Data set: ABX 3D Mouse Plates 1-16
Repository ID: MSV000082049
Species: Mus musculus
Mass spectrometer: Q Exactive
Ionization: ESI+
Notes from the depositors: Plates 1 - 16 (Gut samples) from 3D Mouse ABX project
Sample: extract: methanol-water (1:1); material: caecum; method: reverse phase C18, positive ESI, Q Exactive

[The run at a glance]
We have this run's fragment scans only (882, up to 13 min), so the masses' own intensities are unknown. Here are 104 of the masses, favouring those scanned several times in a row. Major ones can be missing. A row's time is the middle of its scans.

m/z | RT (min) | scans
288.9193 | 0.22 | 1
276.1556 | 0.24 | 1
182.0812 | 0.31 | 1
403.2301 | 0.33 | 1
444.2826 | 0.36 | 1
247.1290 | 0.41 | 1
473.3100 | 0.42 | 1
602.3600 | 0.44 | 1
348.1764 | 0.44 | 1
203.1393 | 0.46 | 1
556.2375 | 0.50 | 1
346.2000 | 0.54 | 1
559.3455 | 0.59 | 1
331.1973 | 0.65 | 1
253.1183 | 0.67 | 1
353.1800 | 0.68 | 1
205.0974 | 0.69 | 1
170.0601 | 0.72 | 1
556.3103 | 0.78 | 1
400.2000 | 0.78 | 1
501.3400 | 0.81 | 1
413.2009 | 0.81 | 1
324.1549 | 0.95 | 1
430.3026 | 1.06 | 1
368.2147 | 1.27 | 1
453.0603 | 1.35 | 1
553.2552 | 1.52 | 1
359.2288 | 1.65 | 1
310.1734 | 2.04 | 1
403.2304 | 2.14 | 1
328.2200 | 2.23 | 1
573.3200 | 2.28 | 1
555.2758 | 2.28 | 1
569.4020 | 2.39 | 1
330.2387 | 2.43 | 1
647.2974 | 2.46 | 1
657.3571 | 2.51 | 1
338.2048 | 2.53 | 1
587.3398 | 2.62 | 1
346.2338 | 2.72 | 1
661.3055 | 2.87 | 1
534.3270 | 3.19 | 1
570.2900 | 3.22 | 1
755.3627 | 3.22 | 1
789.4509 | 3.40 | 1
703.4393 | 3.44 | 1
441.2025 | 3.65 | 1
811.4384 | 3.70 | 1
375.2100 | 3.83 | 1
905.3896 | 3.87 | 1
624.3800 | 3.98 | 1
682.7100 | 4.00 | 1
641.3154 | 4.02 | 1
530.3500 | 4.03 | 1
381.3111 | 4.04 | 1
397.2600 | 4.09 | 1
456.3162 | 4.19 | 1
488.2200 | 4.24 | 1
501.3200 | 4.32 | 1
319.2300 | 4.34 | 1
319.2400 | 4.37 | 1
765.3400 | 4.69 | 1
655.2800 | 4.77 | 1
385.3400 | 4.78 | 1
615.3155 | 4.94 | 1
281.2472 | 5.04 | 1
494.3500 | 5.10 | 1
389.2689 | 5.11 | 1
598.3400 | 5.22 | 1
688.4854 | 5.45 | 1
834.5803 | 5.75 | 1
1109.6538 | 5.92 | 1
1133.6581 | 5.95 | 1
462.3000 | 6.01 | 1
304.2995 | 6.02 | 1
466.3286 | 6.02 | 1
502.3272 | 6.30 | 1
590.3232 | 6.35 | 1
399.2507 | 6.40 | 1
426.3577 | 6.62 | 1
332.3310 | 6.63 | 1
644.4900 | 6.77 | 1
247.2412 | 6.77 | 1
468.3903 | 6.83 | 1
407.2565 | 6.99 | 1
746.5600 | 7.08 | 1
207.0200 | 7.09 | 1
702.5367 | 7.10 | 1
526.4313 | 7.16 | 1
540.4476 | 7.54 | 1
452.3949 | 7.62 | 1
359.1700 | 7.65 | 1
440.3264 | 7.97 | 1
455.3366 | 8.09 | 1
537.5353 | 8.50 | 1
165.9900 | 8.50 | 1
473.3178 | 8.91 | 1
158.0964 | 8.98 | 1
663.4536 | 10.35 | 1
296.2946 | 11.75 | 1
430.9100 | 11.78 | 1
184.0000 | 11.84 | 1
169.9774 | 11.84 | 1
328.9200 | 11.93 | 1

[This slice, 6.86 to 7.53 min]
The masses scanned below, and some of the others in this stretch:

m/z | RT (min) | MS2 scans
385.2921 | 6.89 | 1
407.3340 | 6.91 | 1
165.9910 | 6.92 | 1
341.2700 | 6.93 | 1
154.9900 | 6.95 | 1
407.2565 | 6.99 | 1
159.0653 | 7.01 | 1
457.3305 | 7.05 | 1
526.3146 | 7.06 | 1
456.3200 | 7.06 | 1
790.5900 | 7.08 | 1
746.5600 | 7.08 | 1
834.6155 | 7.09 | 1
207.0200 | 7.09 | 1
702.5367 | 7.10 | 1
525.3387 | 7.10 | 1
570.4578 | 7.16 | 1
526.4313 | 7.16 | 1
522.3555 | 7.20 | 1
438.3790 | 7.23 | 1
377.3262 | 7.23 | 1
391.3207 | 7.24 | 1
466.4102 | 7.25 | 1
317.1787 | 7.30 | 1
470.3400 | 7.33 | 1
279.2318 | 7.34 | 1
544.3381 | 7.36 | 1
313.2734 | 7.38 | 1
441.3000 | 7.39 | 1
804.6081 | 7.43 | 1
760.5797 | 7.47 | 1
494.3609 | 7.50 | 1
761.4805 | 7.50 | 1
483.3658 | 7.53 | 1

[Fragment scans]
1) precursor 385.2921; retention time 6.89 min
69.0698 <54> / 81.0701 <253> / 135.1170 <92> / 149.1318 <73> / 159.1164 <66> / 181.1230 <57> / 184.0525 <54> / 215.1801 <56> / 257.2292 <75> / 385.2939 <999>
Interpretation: Tentatively 3,6,9,12-Tetraoxatetracosan-1-ol, CCCCCCCCCCCCOCCOCCOCCOCCO or a related isomer (C20H42O5, [M+Na]+). Another ion of the same compound would help confirm this. Estimated probability 0.60.
Fragment ions:
- 385.2939 precursor
- 181.1230 C11H17O2+
- 159.1164 C12H15+
- 149.1318 C11H17+
- 135.1170 C10H15+
- 81.0701 C6H9+
- 69.0698 C5H9+

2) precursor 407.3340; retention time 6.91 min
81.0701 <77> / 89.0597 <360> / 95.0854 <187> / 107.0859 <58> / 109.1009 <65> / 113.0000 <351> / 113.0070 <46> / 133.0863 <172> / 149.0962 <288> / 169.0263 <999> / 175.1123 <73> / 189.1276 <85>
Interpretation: By mass alone: 149.0962 C10H13O+, 133.0863 C6H13O3+, 109.1009 C8H13+, 107.0859 C8H11+, 95.0854 C7H11+, 89.0597 C4H9O2+, 81.0701 C6H9+. Possible markers: 133.0863 (polyethylene glycol unit), 89.0597 (polyethylene glycol unit).

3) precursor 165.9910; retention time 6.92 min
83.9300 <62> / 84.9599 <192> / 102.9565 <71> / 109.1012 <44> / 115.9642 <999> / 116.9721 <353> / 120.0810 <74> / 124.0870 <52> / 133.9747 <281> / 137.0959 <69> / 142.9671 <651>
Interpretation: Likely inorganic or metal-containing ion. Estimated probability 0.80.

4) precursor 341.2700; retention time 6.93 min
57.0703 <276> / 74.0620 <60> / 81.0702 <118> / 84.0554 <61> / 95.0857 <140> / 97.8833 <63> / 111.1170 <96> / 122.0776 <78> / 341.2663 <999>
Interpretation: Formula candidates: C21H33N4+ 0.72. Assuming C21H33N4+: assigned product ions: 111.1170 C8H15+, 95.0857 C7H11+, 84.0554 C3H6N3+, 81.0702 C6H9+, 57.0703 C4H9+.

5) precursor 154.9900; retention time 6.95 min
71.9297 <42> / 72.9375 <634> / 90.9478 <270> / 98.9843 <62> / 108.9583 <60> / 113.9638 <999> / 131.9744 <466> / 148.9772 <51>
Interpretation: Likely inorganic or metal-containing ion. Estimated probability 0.80.

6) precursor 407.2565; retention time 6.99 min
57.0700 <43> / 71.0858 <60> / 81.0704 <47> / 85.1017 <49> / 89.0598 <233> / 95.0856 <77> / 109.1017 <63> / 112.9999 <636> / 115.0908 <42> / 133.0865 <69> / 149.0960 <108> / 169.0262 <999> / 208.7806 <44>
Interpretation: Likely formula C20H39O6P ([M+H]+, ion C20H40O6P+). Estimated probability 0.79.
Fragment ions:
- 169.0262 C4H10O5P+
- 149.0960 C10H13O+
- 133.0865 C6H13O3+
- 112.9999 CH6O4P+
- 109.1017 C8H13+
- 95.0856 C7H11+
- 89.0598 C4H9O2+
- 85.1017 C6H13+
- 81.0704 C6H9+
- 71.0858 C5H11+
- 57.0700 C4H9+
Ranked candidates:
- CCCCCCCCCCCCCCCC(=O)OCC1COP(=O)(OC)O1 as [M+H]+ (in silico) 16%
- CCCCCCCCCCCCCCCC(=O)OCC(O)COP(=O)(O)OC as [M+H-H2O]+ 9%
- not listed 75%

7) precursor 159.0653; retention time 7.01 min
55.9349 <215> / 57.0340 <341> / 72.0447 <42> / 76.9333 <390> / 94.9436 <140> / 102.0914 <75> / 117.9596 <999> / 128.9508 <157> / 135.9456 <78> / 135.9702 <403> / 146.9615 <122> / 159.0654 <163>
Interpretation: Likely formula C7H10O4 ([M+H]+, ion C7H11O4+). Much of the strong signal is not assigned to this ion.

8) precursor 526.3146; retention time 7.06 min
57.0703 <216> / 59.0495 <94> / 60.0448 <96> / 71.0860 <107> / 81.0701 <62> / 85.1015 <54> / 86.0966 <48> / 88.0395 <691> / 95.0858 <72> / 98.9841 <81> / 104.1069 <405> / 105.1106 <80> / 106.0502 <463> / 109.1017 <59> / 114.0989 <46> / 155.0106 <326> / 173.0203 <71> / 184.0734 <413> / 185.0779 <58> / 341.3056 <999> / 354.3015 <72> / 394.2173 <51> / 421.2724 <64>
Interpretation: A weak lead: LPS 18:0, C24H48NO9P, [M+H]+. Estimated probability 0.92.
Fragment ions:
- 421.2724 C21H42O6P+
- 354.3015 C21H40NO3+
- 341.3056 C21H41O3+
- 184.0734 C5H15NO4P+
- 173.0203 C3H10O6P+
- 155.0106 C3H8O5P+
- 109.1017 C8H13+
- 106.0502 C3H8NO3+
- 104.1069 C5H14NO+
- 98.9841 H4O4P+
- 95.0858 C7H11+
- 88.0395 C3H6NO2+
- 86.0966 C5H12N+
- 85.1015 C6H13+
- 81.0701 C6H9+
- 71.0860 C5H11+
- 60.0448 C2H6NO+
- 59.0495 C3H7O+
- 57.0703 C4H9+

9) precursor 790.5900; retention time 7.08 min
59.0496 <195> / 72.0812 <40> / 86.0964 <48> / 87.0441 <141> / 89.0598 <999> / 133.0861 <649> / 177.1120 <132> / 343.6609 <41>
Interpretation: Ion formula probably C39H84NO14+. Estimated probability 0.58.
Fragment ions:
- 177.1120 C8H17O4+
- 133.0861 C6H13O3+
- 89.0598 C4H9O2+
- 87.0441 C4H7O2+
- 59.0496 C3H7O+
Ranked candidates for C39H80O14 [M+NH4]+:
- CCCCCCCCCCCCCOCCOCCOCCOCCOCCOCCOCCOCCOCCOCCOCCOCCOCCO 47%
- not listed 53%

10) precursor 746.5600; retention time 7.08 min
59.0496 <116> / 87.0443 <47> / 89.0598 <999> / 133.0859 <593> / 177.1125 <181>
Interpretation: Likely formula C37H76O13 ([M+NH4]+, ion C37H80NO13+). Estimated probability 0.88. Likely class: Organooxygen compounds.
Fragment ions:
- 177.1125 C8H17O4+
- 133.0859 C6H13O3+
- 89.0598 C4H9O2+
- 87.0443 C4H7O2+
- 59.0496 C3H7O+
Ranked candidates for C37H76O13 [M+NH4]+:
- CCCCCCCCCCCCCOCCOCCOCCOCCOCCOCCOCCOCCOCCOCCOCCOCCO 46%
- CC(C)CCCCCCCCCCOCCOCCOCCOCCOCCOCCOCCOCCOCCOCCOCCOCCO 4%
- not listed 50%

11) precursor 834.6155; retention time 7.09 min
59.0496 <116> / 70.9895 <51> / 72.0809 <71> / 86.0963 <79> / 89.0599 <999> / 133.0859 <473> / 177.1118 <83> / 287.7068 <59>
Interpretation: Tentatively CCCCCCCCCCCCCOCCOCCOCCOCCOCCOCCOCCOCCOCCOCCOCCOCCOCCOCCO or a related isomer (C41H84O15, [M+NH4]+). Estimated probability 0.65.
Fragment ions:
- 177.1118 C8H17O4+
- 133.0859 C6H13O3+
- 89.0599 C4H9O2+
- 59.0496 C3H7O+

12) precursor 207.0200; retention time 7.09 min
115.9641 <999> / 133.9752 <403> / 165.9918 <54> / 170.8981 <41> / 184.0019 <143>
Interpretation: Likely inorganic or metal-containing ion. This scan alone may not settle the call. Estimated probability 0.78.

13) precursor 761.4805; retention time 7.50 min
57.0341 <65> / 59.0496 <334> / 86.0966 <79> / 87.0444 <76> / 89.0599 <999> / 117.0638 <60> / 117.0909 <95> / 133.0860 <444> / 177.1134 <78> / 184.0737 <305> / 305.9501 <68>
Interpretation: By mass alone: 133.0860 C6H13O3+, 89.0599 C4H9O2+, 87.0444 C4H7O2+, 86.0966 C5H12N+, 59.0496 C3H7O+, 57.0341 C3H5O+. Possible markers: 133.0860 (polyethylene glycol unit), 89.0599 (polyethylene glycol unit).

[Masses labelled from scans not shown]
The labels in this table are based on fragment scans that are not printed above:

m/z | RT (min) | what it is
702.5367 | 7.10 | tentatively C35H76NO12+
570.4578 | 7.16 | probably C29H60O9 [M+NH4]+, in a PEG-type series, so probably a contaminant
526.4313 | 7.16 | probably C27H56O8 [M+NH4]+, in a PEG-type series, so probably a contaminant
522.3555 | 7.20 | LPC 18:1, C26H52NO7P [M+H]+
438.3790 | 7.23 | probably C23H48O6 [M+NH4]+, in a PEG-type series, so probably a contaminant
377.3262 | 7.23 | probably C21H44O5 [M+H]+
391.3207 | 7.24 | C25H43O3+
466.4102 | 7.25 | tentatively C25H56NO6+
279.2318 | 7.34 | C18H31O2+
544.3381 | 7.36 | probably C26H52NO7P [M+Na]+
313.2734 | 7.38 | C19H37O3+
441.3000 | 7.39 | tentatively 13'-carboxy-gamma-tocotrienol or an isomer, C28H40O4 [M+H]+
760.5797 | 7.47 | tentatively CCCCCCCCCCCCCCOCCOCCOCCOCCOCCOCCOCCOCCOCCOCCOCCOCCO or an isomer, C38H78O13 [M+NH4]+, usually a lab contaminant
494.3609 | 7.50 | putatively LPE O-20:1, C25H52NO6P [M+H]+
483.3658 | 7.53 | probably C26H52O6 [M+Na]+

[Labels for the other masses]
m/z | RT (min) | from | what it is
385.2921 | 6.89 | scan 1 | tentatively 3,6,9,12-Tetraoxatetracosan-1-ol or an isomer, C20H42O5 [M+Na]+, usually a lab contaminant
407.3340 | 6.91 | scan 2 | unassigned
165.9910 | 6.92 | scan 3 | probably an inorganic or metal-containing ion
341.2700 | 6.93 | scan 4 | unassigned
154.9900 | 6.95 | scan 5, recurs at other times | probably an inorganic or metal-containing ion (perhaps background, or a peak's tail)
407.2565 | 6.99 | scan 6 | probably C20H39O6P [M+H]+
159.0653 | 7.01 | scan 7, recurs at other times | probably C7H10O4 [M+H]+ (the spectrum may be mixed) (perhaps background, or a peak's tail)
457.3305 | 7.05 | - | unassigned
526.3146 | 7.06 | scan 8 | tentatively LPS 18:0, C24H48NO9P [M+H]+
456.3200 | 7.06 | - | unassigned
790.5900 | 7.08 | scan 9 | tentatively C39H84NO14+
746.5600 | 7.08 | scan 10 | probably C37H76O13 [M+NH4]+
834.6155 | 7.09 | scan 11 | tentatively CCCCCCCCCCCCCOCCOCCOCCOCCOCCOCCOCCOCCOCCOCCOCCOCCOCCOCCO or an isomer, C41H84O15 [M+NH4]+, usually a lab contaminant
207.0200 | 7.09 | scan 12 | probably an inorganic or metal-containing ion
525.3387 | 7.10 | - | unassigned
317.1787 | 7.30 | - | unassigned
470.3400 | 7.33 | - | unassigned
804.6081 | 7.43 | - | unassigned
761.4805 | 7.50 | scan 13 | unassigned